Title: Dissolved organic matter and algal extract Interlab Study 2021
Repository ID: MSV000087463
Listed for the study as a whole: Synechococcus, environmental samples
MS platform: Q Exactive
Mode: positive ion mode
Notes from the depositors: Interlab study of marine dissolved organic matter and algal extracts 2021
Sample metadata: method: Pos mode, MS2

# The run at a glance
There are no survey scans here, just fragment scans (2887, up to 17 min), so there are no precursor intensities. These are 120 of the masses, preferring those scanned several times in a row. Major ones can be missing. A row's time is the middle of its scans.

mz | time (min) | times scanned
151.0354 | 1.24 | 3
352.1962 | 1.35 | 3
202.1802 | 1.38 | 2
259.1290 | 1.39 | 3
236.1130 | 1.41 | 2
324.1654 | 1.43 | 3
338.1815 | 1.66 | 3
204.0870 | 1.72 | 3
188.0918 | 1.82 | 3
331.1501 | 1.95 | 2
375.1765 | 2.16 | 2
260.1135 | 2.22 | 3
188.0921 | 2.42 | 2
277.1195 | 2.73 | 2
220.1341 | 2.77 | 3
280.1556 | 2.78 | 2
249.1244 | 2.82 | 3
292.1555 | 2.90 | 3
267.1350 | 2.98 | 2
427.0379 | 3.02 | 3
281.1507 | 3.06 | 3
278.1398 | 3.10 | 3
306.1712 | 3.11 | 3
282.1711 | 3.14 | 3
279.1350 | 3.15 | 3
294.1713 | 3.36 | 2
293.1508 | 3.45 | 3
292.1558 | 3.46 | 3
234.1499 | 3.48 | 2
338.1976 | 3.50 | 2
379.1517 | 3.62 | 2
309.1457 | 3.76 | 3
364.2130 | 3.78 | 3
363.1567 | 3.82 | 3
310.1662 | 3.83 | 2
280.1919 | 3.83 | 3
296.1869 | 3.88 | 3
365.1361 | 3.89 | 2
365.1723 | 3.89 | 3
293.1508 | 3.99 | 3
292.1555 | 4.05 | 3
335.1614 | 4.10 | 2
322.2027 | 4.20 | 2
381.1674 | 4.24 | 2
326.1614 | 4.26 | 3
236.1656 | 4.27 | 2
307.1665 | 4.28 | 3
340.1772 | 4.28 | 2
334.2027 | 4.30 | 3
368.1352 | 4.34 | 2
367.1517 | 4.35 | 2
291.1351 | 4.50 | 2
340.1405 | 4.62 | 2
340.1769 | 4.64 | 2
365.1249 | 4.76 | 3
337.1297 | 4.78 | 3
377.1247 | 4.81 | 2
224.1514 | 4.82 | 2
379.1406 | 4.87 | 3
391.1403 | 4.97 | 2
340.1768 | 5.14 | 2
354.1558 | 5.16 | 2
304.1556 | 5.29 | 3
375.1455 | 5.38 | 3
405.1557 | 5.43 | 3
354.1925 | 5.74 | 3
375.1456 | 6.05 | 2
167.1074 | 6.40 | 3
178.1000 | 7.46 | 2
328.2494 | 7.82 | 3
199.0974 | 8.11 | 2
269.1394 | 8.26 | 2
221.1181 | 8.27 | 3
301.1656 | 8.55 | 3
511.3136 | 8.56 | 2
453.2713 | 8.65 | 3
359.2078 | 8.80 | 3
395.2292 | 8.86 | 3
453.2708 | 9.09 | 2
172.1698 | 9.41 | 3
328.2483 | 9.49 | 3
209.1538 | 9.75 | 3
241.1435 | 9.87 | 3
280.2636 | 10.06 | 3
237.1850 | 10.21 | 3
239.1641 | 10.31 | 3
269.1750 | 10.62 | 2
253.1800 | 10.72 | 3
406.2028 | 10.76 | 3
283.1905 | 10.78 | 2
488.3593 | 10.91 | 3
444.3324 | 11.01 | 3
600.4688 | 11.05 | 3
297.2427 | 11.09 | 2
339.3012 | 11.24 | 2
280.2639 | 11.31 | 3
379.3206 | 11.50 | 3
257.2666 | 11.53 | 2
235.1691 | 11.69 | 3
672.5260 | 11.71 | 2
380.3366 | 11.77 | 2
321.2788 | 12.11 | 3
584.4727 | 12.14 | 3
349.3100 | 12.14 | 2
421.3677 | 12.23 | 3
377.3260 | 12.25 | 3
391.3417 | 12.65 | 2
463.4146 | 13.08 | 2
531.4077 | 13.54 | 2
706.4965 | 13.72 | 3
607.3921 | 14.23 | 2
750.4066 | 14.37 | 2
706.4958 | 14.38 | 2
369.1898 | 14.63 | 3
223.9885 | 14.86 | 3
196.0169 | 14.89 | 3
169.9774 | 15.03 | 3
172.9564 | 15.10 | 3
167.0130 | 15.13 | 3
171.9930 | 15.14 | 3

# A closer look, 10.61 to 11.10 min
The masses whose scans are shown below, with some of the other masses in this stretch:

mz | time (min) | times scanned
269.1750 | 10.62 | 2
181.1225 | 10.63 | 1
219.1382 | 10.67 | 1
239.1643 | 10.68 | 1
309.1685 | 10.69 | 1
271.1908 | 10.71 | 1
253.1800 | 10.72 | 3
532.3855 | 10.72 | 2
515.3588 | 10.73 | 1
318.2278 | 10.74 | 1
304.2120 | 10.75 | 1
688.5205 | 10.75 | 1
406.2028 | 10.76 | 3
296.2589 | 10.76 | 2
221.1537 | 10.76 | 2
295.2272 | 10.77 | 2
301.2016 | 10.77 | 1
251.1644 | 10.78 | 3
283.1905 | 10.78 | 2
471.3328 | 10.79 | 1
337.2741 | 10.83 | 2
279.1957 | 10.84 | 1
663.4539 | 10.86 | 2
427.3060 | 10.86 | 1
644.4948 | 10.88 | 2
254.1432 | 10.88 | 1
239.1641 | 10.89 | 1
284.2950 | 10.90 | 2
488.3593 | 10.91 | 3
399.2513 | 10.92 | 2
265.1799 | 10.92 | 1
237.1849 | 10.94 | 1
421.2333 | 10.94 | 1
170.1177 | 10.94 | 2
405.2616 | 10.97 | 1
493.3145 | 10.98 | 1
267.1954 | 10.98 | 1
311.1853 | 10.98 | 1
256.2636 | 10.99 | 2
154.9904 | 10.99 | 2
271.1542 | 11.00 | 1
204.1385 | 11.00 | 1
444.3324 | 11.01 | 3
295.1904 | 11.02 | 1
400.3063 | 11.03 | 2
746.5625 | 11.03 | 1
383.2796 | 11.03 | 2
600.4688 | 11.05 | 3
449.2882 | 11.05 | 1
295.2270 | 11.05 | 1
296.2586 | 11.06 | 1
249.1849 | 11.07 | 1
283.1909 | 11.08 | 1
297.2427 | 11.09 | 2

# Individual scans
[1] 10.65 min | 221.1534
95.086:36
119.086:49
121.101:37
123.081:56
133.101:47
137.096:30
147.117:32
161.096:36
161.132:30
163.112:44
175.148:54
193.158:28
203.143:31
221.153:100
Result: Ion formula C14H21O2+; adduct and structure open. Confidence 0.92.
Fragment ions: 95.086 C7H11+ (loss of C7H10O2) | 119.086 C9H11+ (loss of C5H10O2) | 147.117 C11H15+ (loss of C3H6O2) | 161.096 C11H13O+ (loss of C3H8O) | 161.132 C12H17+ (loss of C2H4O2) | 163.112 C11H15O+ (loss of C3H6O) | 175.148 C13H19+ (loss of CH2O2) | 193.158 C13H21O+ (loss of CO) | 203.143 C14H19O+ (loss of H2O) | 221.153 precursor

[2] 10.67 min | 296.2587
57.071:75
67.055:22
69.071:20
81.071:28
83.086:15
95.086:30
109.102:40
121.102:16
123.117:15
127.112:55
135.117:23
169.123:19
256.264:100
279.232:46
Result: Ion formula C18H34NO2+; adduct and structure open. Confidence 1.00.
Fragment ions: 57.071 C4H9+ | 67.055 C5H7+ | 69.071 C5H9+ | 81.071 C6H9+ | 83.086 C6H11+ | 95.086 C7H11+ | 109.102 C8H13+ (loss of C10H21NO2) | 123.117 C9H15+ (loss of C9H19NO2) | 127.112 C8H15O+ (loss of C10H19NO) | 135.117 C10H15+ (loss of C8H19NO2) | 169.123 C10H17O2+ (loss of C8H17N) | 279.232 C18H31O2+ (loss of NH3)

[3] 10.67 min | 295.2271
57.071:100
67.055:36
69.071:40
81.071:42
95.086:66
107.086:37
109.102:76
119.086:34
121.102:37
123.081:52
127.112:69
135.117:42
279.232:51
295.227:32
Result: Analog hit: FA 18:3;O2 | [M+H-H2O]+ | delta +2.0157 | +H2. Ion formula C18H31O3+. Treat the relationship as a lead only.
Fragment ions: 57.071 C4H9+ | 67.055 C5H7+ | 69.071 C5H9+ | 81.071 C6H9+ | 95.086 C7H11+ | 107.086 C8H11+ (loss of C10H20O3) | 109.102 C8H13+ (loss of C10H18O3) | 119.086 C9H11+ (loss of C9H20O3) | 127.112 C8H15O+ (loss of C10H16O2) | 135.117 C10H15+ (loss of C8H16O3) | 295.227 precursor

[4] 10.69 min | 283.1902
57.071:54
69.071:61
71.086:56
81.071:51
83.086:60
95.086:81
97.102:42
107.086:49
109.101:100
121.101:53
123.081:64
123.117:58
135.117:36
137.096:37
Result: Ion formula C16H27O4+; adduct and structure open. Confidence 0.99.
Fragment ions: 57.071 C4H9+ | 69.071 C5H9+ | 71.086 C5H11+ | 81.071 C6H9+ | 83.086 C6H11+ | 95.086 C7H11+ (loss of C9H16O4) | 97.102 C7H13+ (loss of C9H14O4) | 107.086 C8H11+ (loss of C8H16O4) | 109.101 C8H13+ (loss of C8H14O4) | 123.117 C9H15+ (loss of C7H12O4) | 135.117 C10H15+ (loss of C6H12O4)

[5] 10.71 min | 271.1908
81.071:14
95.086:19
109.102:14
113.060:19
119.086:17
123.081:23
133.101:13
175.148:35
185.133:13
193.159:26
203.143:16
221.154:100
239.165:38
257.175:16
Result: A weak lead: FA 14:2;O2 methyl ester, C15H26O4, [M+H]+. Confidence 0.52.
Fragment ions: 81.071 C6H9+ (loss of C9H18O4) | 95.086 C7H11+ (loss of C8H16O4) | 109.102 C8H13+ (loss of C7H14O4) | 113.060 C6H9O2+ (loss of C9H18O2) | 119.086 C9H11+ | 175.148 C13H19+ | 185.133 C14H17+ | 193.159 C13H21O+ (loss of C2H6O3) | 203.143 C14H19O+ | 221.154 C14H21O2+ | 239.165 C14H23O3+ (loss of CH4O) | 257.175 C14H25O4+ (loss of CH2)

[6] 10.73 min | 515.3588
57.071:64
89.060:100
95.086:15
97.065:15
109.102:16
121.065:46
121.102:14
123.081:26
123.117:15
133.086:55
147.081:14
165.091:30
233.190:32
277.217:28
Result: [M+H]+ of C28H50O8; best candidate, uncertain: CC(C)(C)CC(C)(C)c1ccc(OCCOCCOCCOCCOCCOCCOCCO)cc1. Confidence 0.69.
Structure candidates for C28H50O8 [M+H]+, most likely first: CC(C)(C)CC(C)(C)c1ccc(OCCOCCOCCOCCOCCOCCOCCO)cc1 69% | none of these 31%
Fragment ions: 57.071 C4H9+ | 95.086 C7H11+ | 97.065 C6H9O+ | 109.102 C8H13+ | 121.065 C8H9O+ | 123.117 C9H15+ | 147.081 C10H11O+ | 165.091 C10H13O2+ | 233.190 C16H25O+ | 277.217 C18H29O2+

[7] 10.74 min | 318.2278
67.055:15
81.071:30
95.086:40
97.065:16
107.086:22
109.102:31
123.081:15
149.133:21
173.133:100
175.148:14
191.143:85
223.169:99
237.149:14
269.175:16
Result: Likely formula C16H28O5 ([M+NH4]+, ion C16H32NO5+). Confidence 0.96.
Fragment ions: 67.055 C5H7+ | 81.071 C6H9+ | 95.086 C7H11+ | 97.065 C6H9O+ | 107.086 C8H11+ | 109.102 C8H13+ | 149.133 C11H17+ | 173.133 C13H17+ | 175.148 C13H19+ | 191.143 C13H19O+ | 223.169 C14H23O2+ | 237.149 C14H21O3+ | 269.175 C15H25O4+

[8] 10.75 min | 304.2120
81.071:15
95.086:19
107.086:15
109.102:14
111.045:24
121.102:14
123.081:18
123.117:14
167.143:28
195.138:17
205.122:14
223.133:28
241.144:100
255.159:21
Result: Likely formula C15H26O5 ([M+NH4]+, ion C15H30NO5+). Confidence 0.94.
Fragment ions: 81.071 C6H9+ | 95.086 C7H11+ | 107.086 C8H11+ | 109.102 C8H13+ (loss of C7H17NO5) | 111.045 C6H7O2+ | 123.117 C9H15+ (loss of C6H15NO5) | 167.143 C11H19O+ (loss of C4H11NO4) | 195.138 C12H19O2+ | 205.122 C13H17O2+ | 223.133 C13H19O3+ | 241.144 C13H21O4+ | 255.159 C14H23O4+

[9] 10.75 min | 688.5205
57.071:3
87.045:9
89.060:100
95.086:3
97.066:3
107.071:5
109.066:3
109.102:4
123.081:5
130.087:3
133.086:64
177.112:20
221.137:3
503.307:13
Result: Likely formula C34H70O12 ([M+NH4]+, ion C34H74NO12+). Confidence 0.86.
Structure candidates for C34H70O12 [M+NH4]+, most likely first: CCCCCCCCCCCCOCCOCCOCCOCCOCCOCCOCCOCCOCCOCCOCCO 36% | CCCCCCCCCCC(C)OCCOCCOCCOCCOCCOCCOCCOCCOCCOCCOCCO (in silico) 4% | none of these 60%
Fragment ions: 87.045 C4H7O2+ | 89.060 C4H9O2+ | 107.071 C4H11O3+ | 109.102 C8H13+ | 177.112 C8H17O4+ | 503.307 C22H47O12+ (loss of C12H27N)

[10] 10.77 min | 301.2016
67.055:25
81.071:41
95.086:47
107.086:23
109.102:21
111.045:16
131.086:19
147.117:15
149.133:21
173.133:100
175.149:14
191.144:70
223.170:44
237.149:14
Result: Elutes with scan 7, and the two masses fit one molecule, C16H28O5, as [M+NH4]+ there and [M+H]+ here. The ion is then C16H29O5+.
Fragment ions: 67.055 C5H7+ | 81.071 C6H9+ | 95.086 C7H11+ | 107.086 C8H11+ (loss of C8H18O5) | 109.102 C8H13+ (loss of C8H16O5) | 111.045 C6H7O2+ (loss of C10H22O3) | 131.086 C10H11+ | 147.117 C11H15+ | 149.133 C11H17+ (loss of C5H12O5) | 173.133 C13H17+ | 175.149 C13H19+ | 191.144 C13H19O+ | 223.170 C14H23O2+ (loss of C2H6O3) | 237.149 C14H21O3+

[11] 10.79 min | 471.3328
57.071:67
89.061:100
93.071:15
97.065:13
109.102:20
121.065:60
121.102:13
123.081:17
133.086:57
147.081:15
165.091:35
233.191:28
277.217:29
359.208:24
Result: Likely formula C26H46O7 ([M+H]+, ion C26H47O7+). Confidence 0.98.
Structure candidates for C26H46O7 [M+H]+, most likely first: CC(C)(C)CC(C)(C)c1ccc(OCCOCCOCCOCCOCCOCCO)cc1 47% | CCCCCCCCc1ccc(OCCOCCOCCOCCOCCOCCO)cc1 4% | none of these 49%
Fragment ions: 57.071 C4H9+ | 93.071 C7H9+ | 97.065 C6H9O+ | 109.102 C8H13+ | 121.065 C8H9O+ | 147.081 C10H11O+ | 165.091 C10H13O2+ | 233.191 C16H25O+ | 277.217 C18H29O2+ (loss of C8H18O5) | 359.208 C18H31O7+ (loss of C8H16)

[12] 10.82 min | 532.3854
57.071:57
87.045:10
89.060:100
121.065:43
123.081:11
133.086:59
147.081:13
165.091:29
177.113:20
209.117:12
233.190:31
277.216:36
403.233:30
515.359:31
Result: Appears at about the same time as scan 6, and the two masses fit one molecule, C28H50O8, as [M+H]+ there and [M+NH4]+ here. So this ion is probably C28H54NO8+.
Structure candidates for C28H50O8 [M+NH4]+, most likely first: CC(C)(C)CC(C)(C)c1ccc(OCCOCCOCCOCCOCCOCCOCCO)cc1 57% | none of these 43%
Fragment ions: 57.071 C4H9+ | 87.045 C4H7O2+ | 121.065 C8H9O+ | 147.081 C10H11O+ | 165.091 C10H13O2+ | 209.117 C12H17O3+ | 233.190 C16H25O+ | 277.216 C18H29O2+ | 403.233 C20H35O8+ (loss of C8H19N) | 515.359 C28H51O8+ (loss of NH3)

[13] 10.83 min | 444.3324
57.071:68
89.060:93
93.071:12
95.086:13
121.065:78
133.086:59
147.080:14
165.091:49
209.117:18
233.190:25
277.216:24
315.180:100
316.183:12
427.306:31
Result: Likely CC(C)(C)CC(C)(C)c1ccc(OCCOCCOCCOCCOCCO)cc1 (C24H42O6, [M+NH4]+). Confidence 0.75.
Structure candidates for C24H42O6 [M+NH4]+, most likely first: CC(C)(C)CC(C)(C)c1ccc(OCCOCCOCCOCCOCCO)cc1 75% | none of these 25%
Fragment ions: 57.071 C4H9+ | 93.071 C7H9+ | 95.086 C7H11+ | 121.065 C8H9O+ | 147.080 C10H11O+ | 165.091 C10H13O2+ | 209.117 C12H17O3+ | 233.190 C16H25O+ | 315.180 C16H27O6+ (loss of C8H19N) | 427.306 C24H43O6+ (loss of NH3)

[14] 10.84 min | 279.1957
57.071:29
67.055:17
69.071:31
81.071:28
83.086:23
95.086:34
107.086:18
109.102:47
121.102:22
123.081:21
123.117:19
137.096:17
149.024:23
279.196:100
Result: Ion formula C17H27O3+; adduct and structure open. Confidence 1.00.
Fragment ions: 57.071 C4H9+ | 67.055 C5H7+ | 69.071 C5H9+ | 81.071 C6H9+ (loss of C11H18O3) | 83.086 C6H11+ (loss of C11H16O3) | 95.086 C7H11+ (loss of C10H16O3) | 107.086 C8H11+ (loss of C9H16O3) | 109.102 C8H13+ (loss of C9H14O3) | 123.117 C9H15+ (loss of C8H12O3) | 279.196 precursor

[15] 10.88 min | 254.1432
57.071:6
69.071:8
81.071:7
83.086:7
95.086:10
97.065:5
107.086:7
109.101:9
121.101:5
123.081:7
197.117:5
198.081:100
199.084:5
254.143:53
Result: Best structure, with high confidence: Irgarol, CSc1nc(NC2CC2)nc(NC(C)(C)C)n1 (C11H19N5S, [M+H]+). Confidence 1.00.
Structure candidates for C11H19N5S [M+H]+, most likely first: Irgarol, CSc1nc(NC2CC2)nc(NC(C)(C)C)n1 100% | none of these 0%
Fragment ions: 57.071 C4H9+ (loss of C7H11N5S) | 69.071 C5H9+ (loss of C6H11N5S) | 81.071 C6H9+ (loss of C5H11N5S) | 83.086 C6H11+ (loss of C5H9N5S) | 95.086 C7H11+ (loss of C4H9N5S) | 107.086 C8H11+ (loss of C3H9N5S) | 109.101 C8H13+ (loss of C3H7N5S) | 198.081 C7H12N5S+ (loss of C4H8) | 254.143 precursor

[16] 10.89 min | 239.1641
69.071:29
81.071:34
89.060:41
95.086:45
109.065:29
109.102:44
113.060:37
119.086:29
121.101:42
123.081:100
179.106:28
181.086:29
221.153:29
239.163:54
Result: Likely formula C14H22O3 ([M+H]+, ion C14H23O3+). Confidence 0.83.
Fragment ions: 69.071 C5H9+ (loss of C9H14O3) | 81.071 C6H9+ (loss of C8H14O3) | 95.086 C7H11+ (loss of C7H12O3) | 109.065 C7H9O+ (loss of C7H14O2) | 109.102 C8H13+ (loss of C6H10O3) | 113.060 C6H9O2+ (loss of C8H14O) | 119.086 C9H11+ (loss of C5H12O3) | 179.106 C11H15O2+ (loss of C3H8O) | 181.086 C10H13O3+ (loss of C4H10) | 221.153 C14H21O2+ (loss of H2O) | 239.163 precursor

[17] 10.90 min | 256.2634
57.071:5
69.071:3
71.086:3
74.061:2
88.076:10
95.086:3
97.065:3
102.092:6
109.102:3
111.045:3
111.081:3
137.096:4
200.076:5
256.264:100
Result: Likely formula C16H33NO ([M+H]+, ion C16H34NO+). Confidence 1.00.
Structure candidates for C16H33NO [M+H]+, most likely first: Palmitamide, CCCCCCCCCCCCCCCC(N)=O 45% | none of these 55%
Fragment ions: 57.071 C4H9+ (loss of C12H25NO) | 69.071 C5H9+ (loss of C11H25NO) | 71.086 C5H11+ (loss of C11H23NO) | 74.061 C3H8NO+ (loss of C13H26) | 88.076 C4H10NO+ (loss of C12H24) | 95.086 C7H11+ | 97.065 C6H9O+ | 102.092 C5H12NO+ (loss of C11H22) | 109.102 C8H13+ | 111.081 C7H11O+ | 256.264 precursor

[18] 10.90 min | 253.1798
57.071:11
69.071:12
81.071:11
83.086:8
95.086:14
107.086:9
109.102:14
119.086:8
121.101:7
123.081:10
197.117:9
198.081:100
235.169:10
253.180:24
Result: Elutes with scan 5, and together they fit one molecule, C15H26O4, as [M+H]+ there and [M+H-H2O]+ here. That would make the ion C15H25O3+.

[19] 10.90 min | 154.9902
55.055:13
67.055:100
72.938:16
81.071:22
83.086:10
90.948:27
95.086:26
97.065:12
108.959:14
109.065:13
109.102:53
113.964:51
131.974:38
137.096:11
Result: Likely iron adduct ion: FeC4H7N2O+. Confidence 0.95.

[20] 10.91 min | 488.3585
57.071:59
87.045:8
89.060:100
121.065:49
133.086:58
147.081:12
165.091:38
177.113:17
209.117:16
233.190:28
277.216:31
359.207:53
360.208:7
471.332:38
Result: Likely CC(C)(C)CC(C)(C)c1ccc(OCCOCCOCCOCCOCCOCCO)cc1 (C26H46O7, [M+NH4]+). Confidence 0.77.
Structure candidates for C26H46O7 [M+NH4]+, most likely first: CC(C)(C)CC(C)(C)c1ccc(OCCOCCOCCOCCOCCOCCO)cc1 77% | none of these 23%
Fragment ions: 57.071 C4H9+ | 87.045 C4H7O2+ | 121.065 C8H9O+ | 147.081 C10H11O+ | 165.091 C10H13O2+ | 209.117 C12H17O3+ | 233.190 C16H25O+ | 359.207 C18H31O7+ (loss of C8H19N) | 471.332 C26H47O7+ (loss of NH3)

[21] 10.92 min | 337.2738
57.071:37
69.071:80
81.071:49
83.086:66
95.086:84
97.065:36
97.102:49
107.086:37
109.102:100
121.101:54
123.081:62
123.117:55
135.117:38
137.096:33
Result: Probably MG 18:2, C21H38O4, as [M+H-H2O]+. Confidence 0.84.
Fragment ions: 57.071 C4H9+ | 69.071 C5H9+ | 81.071 C6H9+ | 83.086 C6H11+ | 95.086 C7H11+ | 97.065 C6H9O+ | 97.102 C7H13+ | 107.086 C8H11+ | 109.102 C8H13+ | 123.117 C9H15+ | 135.117 C10H15+

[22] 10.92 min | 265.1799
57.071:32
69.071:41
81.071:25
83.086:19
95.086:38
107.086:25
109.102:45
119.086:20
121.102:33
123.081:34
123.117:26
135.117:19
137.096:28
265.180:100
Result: Ion formula C16H25O3+; adduct and structure open. Confidence 0.97.
Fragment ions: 57.071 C4H9+ | 69.071 C5H9+ (loss of C11H16O3) | 81.071 C6H9+ (loss of C10H16O3) | 83.086 C6H11+ (loss of C10H14O3) | 95.086 C7H11+ (loss of C9H14O3) | 107.086 C8H11+ (loss of C8H14O3) | 109.102 C8H13+ (loss of C8H12O3) | 119.086 C9H11+ (loss of C7H14O3) | 123.117 C9H15+ (loss of C7H10O3) | 135.117 C10H15+ (loss of C6H10O3) | 265.180 precursor

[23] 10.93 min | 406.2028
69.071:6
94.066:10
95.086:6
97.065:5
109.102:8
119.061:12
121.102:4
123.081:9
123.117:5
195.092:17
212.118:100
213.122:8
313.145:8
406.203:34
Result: Ion formula C26H24N5+; adduct and structure open. Confidence 0.91.
Fragment ions: 69.071 C5H9+ | 94.066 C6H8N+ | 95.086 C7H11+ | 109.102 C8H13+ | 119.061 C7H7N2+ | 123.117 C9H15+ | 195.092 C13H11N2+ | 212.118 C13H14N3+ (loss of C13H10N2) | 313.145 C20H17N4+ (loss of C6H7N) | 406.203 precursor

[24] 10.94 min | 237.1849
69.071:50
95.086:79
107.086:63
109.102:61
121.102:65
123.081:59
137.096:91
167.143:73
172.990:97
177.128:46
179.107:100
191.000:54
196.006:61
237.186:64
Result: Likely formula C15H24O2 ([M+H]+, ion C15H25O2+). Confidence 0.81.
Fragment ions: 69.071 C5H9+ (loss of C10H16O2) | 95.086 C7H11+ (loss of C8H14O2) | 107.086 C8H11+ (loss of C7H14O2) | 109.102 C8H13+ (loss of C7H12O2) | 167.143 C11H19O+ (loss of C4H6O) | 177.128 C12H17O+ (loss of C3H8O) | 179.107 C11H15O2+ (loss of C4H10) | 237.186 precursor

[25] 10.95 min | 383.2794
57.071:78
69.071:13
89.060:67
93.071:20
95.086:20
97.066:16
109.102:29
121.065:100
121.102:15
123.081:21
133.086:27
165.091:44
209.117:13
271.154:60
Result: Likely Triton X-45(n=4), CC(C)(C)CC(C)(C)c1ccc(OCCOCCOCCOCCO)cc1 (C22H38O5, [M+H]+). Confidence 0.72. Likely class: Benzene and substituted derivatives.
Structure candidates for C22H38O5 [M+H]+, most likely first: Triton X-45(n=4), CC(C)(C)CC(C)(C)c1ccc(OCCOCCOCCOCCO)cc1 72% | none of these 28%
Fragment ions: 57.071 C4H9+ | 69.071 C5H9+ | 93.071 C7H9+ | 95.086 C7H11+ | 97.066 C6H9O+ | 109.102 C8H13+ | 121.065 C8H9O+ | 165.091 C10H13O2+ | 209.117 C12H17O3+ (loss of C10H22O2) | 271.154 C14H23O5+ (loss of C8H16)

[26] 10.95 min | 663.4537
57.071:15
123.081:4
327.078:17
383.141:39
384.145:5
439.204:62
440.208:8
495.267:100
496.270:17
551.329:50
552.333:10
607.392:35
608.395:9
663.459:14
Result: Level 2: Tris(2,4-di-tert-butylphenyl)phosphate | C42H63O4P | [M+H]+ | CC(C)(C)c1ccc(OP(=O)(Oc2ccc(C(C)(C)C)cc2C(C)(C)C)Oc2ccc(C(C)(C)C)cc2C(C)(C)C)c(C(C)(C)C)c1.
Fragment ions: 327.078 C18H16O4P+ | 383.141 C22H24O4P+ | 439.204 C26H32O4P+ | 495.267 C30H40O4P+ (loss of C12H24) | 551.329 C34H48O4P+ (loss of C8H16) | 607.392 C38H56O4P+ (loss of C4H8) | 663.459 precursor

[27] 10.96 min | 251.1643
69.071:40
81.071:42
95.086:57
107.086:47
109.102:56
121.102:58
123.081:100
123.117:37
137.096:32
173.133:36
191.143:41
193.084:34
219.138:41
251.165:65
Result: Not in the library, but it fragments like Nootkatone (C=C(C)C1CCC2=CC(=O)CC(C)C2(C)C1) offset by +31.9898 = +O2. Ion C15H23O3+, neutral C15H22O3. The link is tentative.
Fragment ions: 69.071 C5H9+ (loss of C10H14O3) | 81.071 C6H9+ (loss of C9H14O3) | 95.086 C7H11+ (loss of C8H12O3) | 107.086 C8H11+ (loss of C7H12O3) | 109.102 C8H13+ (loss of C7H10O3) | 123.117 C9H15+ (loss of C6H8O3) | 173.133 C13H17+ (loss of C2H6O3) | 251.165 precursor

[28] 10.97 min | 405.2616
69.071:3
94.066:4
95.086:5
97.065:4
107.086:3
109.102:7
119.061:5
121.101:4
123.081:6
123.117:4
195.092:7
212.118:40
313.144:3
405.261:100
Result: Elutes with scan 25, and together they fit one molecule, C22H38O5, as [M+H]+ there and [M+Na]+ here. The ion is then C22H38NaO5+.
Fragment ions: 69.071 C5H9+ | 95.086 C7H11+ | 97.065 C6H9O+ | 107.086 C8H11+ | 109.102 C8H13+ | 123.117 C9H15+ | 405.261 precursor

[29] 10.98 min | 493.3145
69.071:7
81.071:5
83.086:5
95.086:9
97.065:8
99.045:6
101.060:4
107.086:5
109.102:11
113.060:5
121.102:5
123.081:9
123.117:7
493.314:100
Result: Appears at about the same time as scan 20, and the two masses fit one molecule, C26H46O7, as [M+NH4]+ there and [M+Na]+ here. [M+Na]+ of C26H46O7; best candidate, uncertain: CC(C)(C)CC(C)(C)c1ccc(OCCOCCOCCOCCOCCOCCO)cc1. Another ion of the same compound would help confirm this. Confidence 0.66.
Fragment ions: 69.071 C5H9+ | 81.071 C6H9+ | 83.086 C6H11+ | 95.086 C7H11+ | 97.065 C6H9O+ | 99.045 C5H7O2+ | 101.060 C5H9O2+ | 107.086 C8H11+ | 109.102 C8H13+ | 113.060 C6H9O2+ | 123.117 C9H15+ | 493.314 precursor

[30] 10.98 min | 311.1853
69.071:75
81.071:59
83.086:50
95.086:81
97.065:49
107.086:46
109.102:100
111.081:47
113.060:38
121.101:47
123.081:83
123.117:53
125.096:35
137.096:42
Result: Ion formula C17H27O5+; adduct and structure open. Another ion of the same compound would help confirm this. Confidence 0.91.
Fragment ions: 69.071 C5H9+ | 81.071 C6H9+ | 83.086 C6H11+ | 95.086 C7H11+ | 97.065 C6H9O+ | 107.086 C8H11+ | 109.102 C8H13+ | 111.081 C7H11O+ | 113.060 C6H9O2+ (loss of C11H18O3) | 123.117 C9H15+ (loss of C8H12O5) | 125.096 C8H13O+ (loss of C9H14O4)

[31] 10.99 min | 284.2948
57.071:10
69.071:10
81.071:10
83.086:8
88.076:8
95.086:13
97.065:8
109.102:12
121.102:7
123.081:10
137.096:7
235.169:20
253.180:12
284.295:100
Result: Ion formula C18H38NO+; adduct and structure open. Confidence 0.97.
Fragment ions: 57.071 C4H9+ | 69.071 C5H9+ | 81.071 C6H9+ | 83.086 C6H11+ | 95.086 C7H11+ | 97.065 C6H9O+ | 109.102 C8H13+ | 284.295 precursor

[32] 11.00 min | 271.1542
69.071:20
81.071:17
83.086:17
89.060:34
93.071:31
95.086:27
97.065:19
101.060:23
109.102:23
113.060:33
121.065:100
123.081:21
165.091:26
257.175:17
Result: Tentative composition C14H23O5+. Confidence 0.84.
Fragment ions: 69.071 C5H9+ | 81.071 C6H9+ (loss of C8H14O5) | 83.086 C6H11+ (loss of C8H12O5) | 89.060 C4H9O2+ (loss of C10H14O3) | 93.071 C7H9+ (loss of C7H14O5) | 95.086 C7H11+ (loss of C7H12O5) | 97.065 C6H9O+ (loss of C8H14O4) | 101.060 C5H9O2+ (loss of C9H14O3) | 109.102 C8H13+ (loss of C6H10O5) | 113.060 C6H9O2+ (loss of C8H14O3) | 121.065 C8H9O+ (loss of C6H14O4) | 165.091 C10H13O2+ (loss of C4H10O3)

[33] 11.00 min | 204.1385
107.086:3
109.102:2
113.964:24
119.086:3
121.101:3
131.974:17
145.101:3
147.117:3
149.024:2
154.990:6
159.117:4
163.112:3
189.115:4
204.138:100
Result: Tentative composition C13H18NO+. A better scan would help confirm this.

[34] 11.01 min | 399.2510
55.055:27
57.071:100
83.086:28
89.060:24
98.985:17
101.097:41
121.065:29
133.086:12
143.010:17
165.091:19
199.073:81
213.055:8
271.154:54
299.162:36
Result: [M+H]+ of C18H39O7P; best candidate, uncertain: Tri(butoxyethyl)phosphate, CCCCOCCOP(=O)(OCCOCCCC)OCCOCCCC. Confidence 0.64.
Structure candidates for C18H39O7P [M+H]+, most likely first: Tri(butoxyethyl)phosphate, CCCCOCCOP(=O)(OCCOCCCC)OCCOCCCC 64% | tris[2-(2-methylpropoxy)ethyl] phosphate, CC(C)COCCOP(=O)(OCCOCC(C)C)OCCOCC(C)C 3% | tris(2-butan-2-yloxyethyl) phosphate, CCC(C)OCCOP(=O)(OCCOC(C)CC)OCCOC(C)CC 3% | none of these 30%
Fragment ions: 55.055 C4H7+ | 57.071 C4H9+ | 83.086 C6H11+ | 89.060 C4H9O2+ | 98.985 H4O4P+ | 101.097 C6H13O+ | 121.065 C8H9O+ | 143.010 C2H8O5P+ | 165.091 C10H13O2+ | 199.073 C6H16O5P+ | 299.162 C12H28O6P+ (loss of C6H12O)

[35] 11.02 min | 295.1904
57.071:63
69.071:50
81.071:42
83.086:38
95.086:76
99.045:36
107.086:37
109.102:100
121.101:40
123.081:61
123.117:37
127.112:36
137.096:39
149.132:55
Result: Likely formula C17H26O4 ([M+H]+, ion C17H27O4+). Confidence 0.87.
Fragment ions: 57.071 C4H9+ | 69.071 C5H9+ | 81.071 C6H9+ | 83.086 C6H11+ | 95.086 C7H11+ | 99.045 C5H7O2+ (loss of C12H20O2) | 107.086 C8H11+ (loss of C9H16O4) | 109.102 C8H13+ (loss of C9H14O4) | 123.117 C9H15+ (loss of C8H12O4) | 127.112 C8H15O+ (loss of C9H12O3) | 149.132 C11H17+ (loss of C6H10O4)

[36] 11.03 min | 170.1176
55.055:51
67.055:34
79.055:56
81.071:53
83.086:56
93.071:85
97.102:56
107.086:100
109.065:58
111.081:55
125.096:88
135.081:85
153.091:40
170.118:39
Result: Ion formula C9H16NO2+; adduct and structure open. Confidence 1.00.
Fragment ions: 55.055 C4H7+ (loss of C5H9NO2) | 67.055 C5H7+ (loss of C4H9NO2) | 79.055 C6H7+ (loss of C3H9NO2) | 81.071 C6H9+ (loss of C3H7NO2) | 83.086 C6H11+ (loss of C3H5NO2) | 93.071 C7H9+ (loss of C2H7NO2) | 97.102 C7H13+ (loss of C2H3NO2) | 107.086 C8H11+ (loss of CH5NO2) | 109.065 C7H9O+ (loss of C2H7NO) | 111.081 C7H11O+ (loss of C2H5NO) | 125.096 C8H13O+ (loss of CH3NO) | 135.081 C9H11O+ (loss of H2O + NH3) | 153.091 C9H13O2+ (loss of NH3) | 170.118 precursor

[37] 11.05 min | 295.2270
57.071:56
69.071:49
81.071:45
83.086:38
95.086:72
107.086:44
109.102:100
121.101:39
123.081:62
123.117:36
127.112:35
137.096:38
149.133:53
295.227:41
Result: Ion formula C18H31O3+; adduct and structure open. Confidence 1.00.
Fragment ions: 57.071 C4H9+ | 69.071 C5H9+ | 81.071 C6H9+ | 83.086 C6H11+ | 95.086 C7H11+ | 107.086 C8H11+ (loss of C10H20O3) | 109.102 C8H13+ (loss of C10H18O3) | 123.117 C9H15+ (loss of C9H16O3) | 127.112 C8H15O+ (loss of C10H16O2) | 149.133 C11H17+ (loss of C7H14O3) | 295.227 precursor

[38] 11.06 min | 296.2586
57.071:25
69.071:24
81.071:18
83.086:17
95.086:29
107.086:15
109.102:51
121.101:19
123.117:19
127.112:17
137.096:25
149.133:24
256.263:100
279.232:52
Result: Ion formula C18H34NO2+; adduct and structure open. Confidence 1.00.
Fragment ions: 57.071 C4H9+ | 69.071 C5H9+ | 81.071 C6H9+ | 83.086 C6H11+ | 95.086 C7H11+ | 107.086 C8H11+ (loss of C10H23NO2) | 109.102 C8H13+ (loss of C10H21NO2) | 123.117 C9H15+ (loss of C9H19NO2) | 127.112 C8H15O+ (loss of C10H19NO) | 149.133 C11H17+ (loss of C7H17NO2) | 279.232 C18H31O2+ (loss of NH3)

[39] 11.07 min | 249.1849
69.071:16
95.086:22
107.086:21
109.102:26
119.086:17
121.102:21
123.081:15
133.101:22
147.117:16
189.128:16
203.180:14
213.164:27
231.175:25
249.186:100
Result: Ion formula C16H25O2+; adduct and structure open. Confidence 1.00.
Fragment ions: 69.071 C5H9+ (loss of C11H16O2) | 95.086 C7H11+ (loss of C9H14O2) | 107.086 C8H11+ (loss of C8H14O2) | 109.102 C8H13+ (loss of C8H12O2) | 119.086 C9H11+ (loss of C7H14O2) | 147.117 C11H15+ (loss of C5H10O2) | 189.128 C13H17O+ (loss of C3H8O) | 203.180 C15H23+ (loss of CH2O2) | 213.164 C16H21+ (loss of 2 H2O) | 231.175 C16H23O+ (loss of H2O) | 249.186 precursor

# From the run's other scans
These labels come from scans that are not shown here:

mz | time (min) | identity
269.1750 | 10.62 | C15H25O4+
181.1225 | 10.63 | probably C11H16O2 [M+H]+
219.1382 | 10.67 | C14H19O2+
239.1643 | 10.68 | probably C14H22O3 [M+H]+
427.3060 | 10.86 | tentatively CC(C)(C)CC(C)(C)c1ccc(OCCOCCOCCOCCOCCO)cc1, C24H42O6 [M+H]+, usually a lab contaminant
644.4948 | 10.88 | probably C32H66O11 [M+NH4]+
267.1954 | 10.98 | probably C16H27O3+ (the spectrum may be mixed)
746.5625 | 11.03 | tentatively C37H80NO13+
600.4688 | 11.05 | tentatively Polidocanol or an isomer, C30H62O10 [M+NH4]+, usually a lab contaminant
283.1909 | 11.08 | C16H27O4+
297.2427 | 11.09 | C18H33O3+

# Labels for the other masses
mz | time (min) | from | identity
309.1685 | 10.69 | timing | probably [M+Na]+ of the molecule that gives 304.2120 (C15H26O5)
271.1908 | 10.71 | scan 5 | tentatively FA 14:2;O2 methyl ester, C15H26O4 [M+H]+
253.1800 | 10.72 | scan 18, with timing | probably [M+H-H2O]+ of the molecule that gives 271.1908 (tentatively FA 14:2;O2 methyl ester)
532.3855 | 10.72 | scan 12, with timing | probably [M+NH4]+ of the molecule that gives 515.3588 (C28H50O8), usually a lab contaminant
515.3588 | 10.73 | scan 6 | tentatively CC(C)(C)CC(C)(C)c1ccc(OCCOCCOCCOCCOCCOCCOCCO)cc1, C28H50O8 [M+H]+, usually a lab contaminant
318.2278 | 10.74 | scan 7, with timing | probably [M+NH4]+ of the molecule that gives 301.2016 (C16H28O5)
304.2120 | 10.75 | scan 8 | probably C15H26O5 [M+NH4]+
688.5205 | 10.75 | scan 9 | probably C34H70O12 [M+NH4]+
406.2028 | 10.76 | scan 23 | C26H24N5+
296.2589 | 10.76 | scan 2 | C18H34NO2+
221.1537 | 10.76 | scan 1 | C14H21O2+
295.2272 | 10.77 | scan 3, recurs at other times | C18H31O3+ (perhaps background, or a peak's tail)
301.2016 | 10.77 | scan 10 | probably C16H28O5 [M+H]+
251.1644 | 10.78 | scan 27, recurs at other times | C15H23O3+ (perhaps background, or a peak's tail)
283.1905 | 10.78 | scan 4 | C16H27O4+
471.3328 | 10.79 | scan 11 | probably C26H46O7 [M+H]+
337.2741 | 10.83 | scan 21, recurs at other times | likely MG 18:2, C21H38O4 [M+H-H2O]+ (perhaps background, or a peak's tail)
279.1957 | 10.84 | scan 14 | C17H27O3+
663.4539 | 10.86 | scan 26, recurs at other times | putatively Tris(2,4-di-tert-butylphenyl)phosphate, C42H63O4P [M+H]+, usually a lab contaminant (perhaps background, or a peak's tail)
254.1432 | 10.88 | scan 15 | Irgarol, C11H19N5S [M+H]+
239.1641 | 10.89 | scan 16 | probably C14H22O3 [M+H]+
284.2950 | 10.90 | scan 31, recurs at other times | C18H38NO+ (perhaps background, or a peak's tail)
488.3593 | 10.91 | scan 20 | likely CC(C)(C)CC(C)(C)c1ccc(OCCOCCOCCOCCOCCOCCO)cc1, C26H46O7 [M+NH4]+, usually a lab contaminant
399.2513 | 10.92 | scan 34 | tentatively Tri(butoxyethyl)phosphate, C18H39O7P [M+H]+, usually a lab contaminant
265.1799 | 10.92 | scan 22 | C16H25O3+
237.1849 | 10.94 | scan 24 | probably C15H24O2 [M+H]+
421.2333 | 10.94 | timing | probably [M+Na]+ of the molecule that gives 399.2513 (tentatively Tri(butoxyethyl)phosphate), usually a lab contaminant
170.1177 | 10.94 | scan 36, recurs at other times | C9H16NO2+ (perhaps background, or a peak's tail)
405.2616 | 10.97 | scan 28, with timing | probably [M+Na]+ of the molecule that gives 383.2796 (likely Triton X-45(n=4)), usually a lab contaminant
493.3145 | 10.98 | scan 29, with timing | probably [M+Na]+ of the molecule that gives 488.3593 (C26H46O7), usually a lab contaminant
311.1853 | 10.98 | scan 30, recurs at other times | probably C17H27O5+ (perhaps background, or a peak's tail)
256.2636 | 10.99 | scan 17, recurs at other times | probably C16H33NO [M+H]+ (perhaps background, or a peak's tail)
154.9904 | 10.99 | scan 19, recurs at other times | probably an iron adduct ion (perhaps background, or a peak's tail)
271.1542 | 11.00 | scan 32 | tentatively C14H23O5+
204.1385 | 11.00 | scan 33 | tentatively C13H18NO+
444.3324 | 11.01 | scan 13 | likely CC(C)(C)CC(C)(C)c1ccc(OCCOCCOCCOCCOCCO)cc1, C24H42O6 [M+NH4]+, usually a lab contaminant
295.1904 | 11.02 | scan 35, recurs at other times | probably C17H26O4 [M+H]+ (perhaps background, or a peak's tail)
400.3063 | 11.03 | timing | probably [M+NH4]+ of the molecule that gives 383.2796 (likely Triton X-45(n=4)), usually a lab contaminant
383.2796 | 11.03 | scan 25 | likely Triton X-45(n=4), C22H38O5 [M+H]+, usually a lab contaminant
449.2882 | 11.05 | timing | probably [M+Na]+ of the molecule that gives 444.3324 (likely CC(C)(C)CC(C)(C)c1ccc(OCCOCCOCCOCCOCCO)cc1), usually a lab contaminant
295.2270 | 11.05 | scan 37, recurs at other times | C18H31O3+ (perhaps background, or a peak's tail)
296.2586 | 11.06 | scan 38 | C18H34NO2+
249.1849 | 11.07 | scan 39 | C16H25O2+

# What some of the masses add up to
- At 10.71 min, 2 masses probably come from one molecule, tentatively FA 14:2;O2 methyl ester (C15H26O4): 271.1908 [M+H]+ and 253.1800 [M+H-H2O]+.
- At 10.73 min, 2 masses probably come from one molecule, tentatively CC(C)(C)CC(C)(C)c1ccc(OCCOCCOCCOCCOCCOCCOCCO)cc1 (C28H50O8), usually a lab contaminant: 515.3588 [M+H]+ and 532.3855 [M+NH4]+.
- At 10.75 min, 2 masses probably come from one molecule, C15H26O5: 304.2120 [M+NH4]+ and 309.1685 [M+Na]+.
- At 10.77 min, 2 masses probably come from one molecule, C16H28O5: 301.2016 [M+H]+ and 318.2278 [M+NH4]+.
- At 10.91 min, 2 masses probably come from one molecule, likely CC(C)(C)CC(C)(C)c1ccc(OCCOCCOCCOCCOCCOCCO)cc1 (C26H46O7), usually a lab contaminant: 488.3593 [M+NH4]+ and 493.3145 [M+Na]+.
- At 10.92 min, 2 masses probably come from one molecule, tentatively Tri(butoxyethyl)phosphate (C18H39O7P), usually a lab contaminant: 399.2513 [M+H]+ and 421.2333 [M+Na]+.
- At 11.01 min, 2 masses probably come from one molecule, likely CC(C)(C)CC(C)(C)c1ccc(OCCOCCOCCOCCOCCO)cc1 (C24H42O6), usually a lab contaminant: 444.3324 [M+NH4]+ and 449.2882 [M+Na]+.
- At 11.03 min, 3 masses probably come from one molecule, likely Triton X-45(n=4) (C22H38O5), usually a lab contaminant: 383.2796 [M+H]+, 405.2616 [M+Na]+ and 400.3063 [M+NH4]+.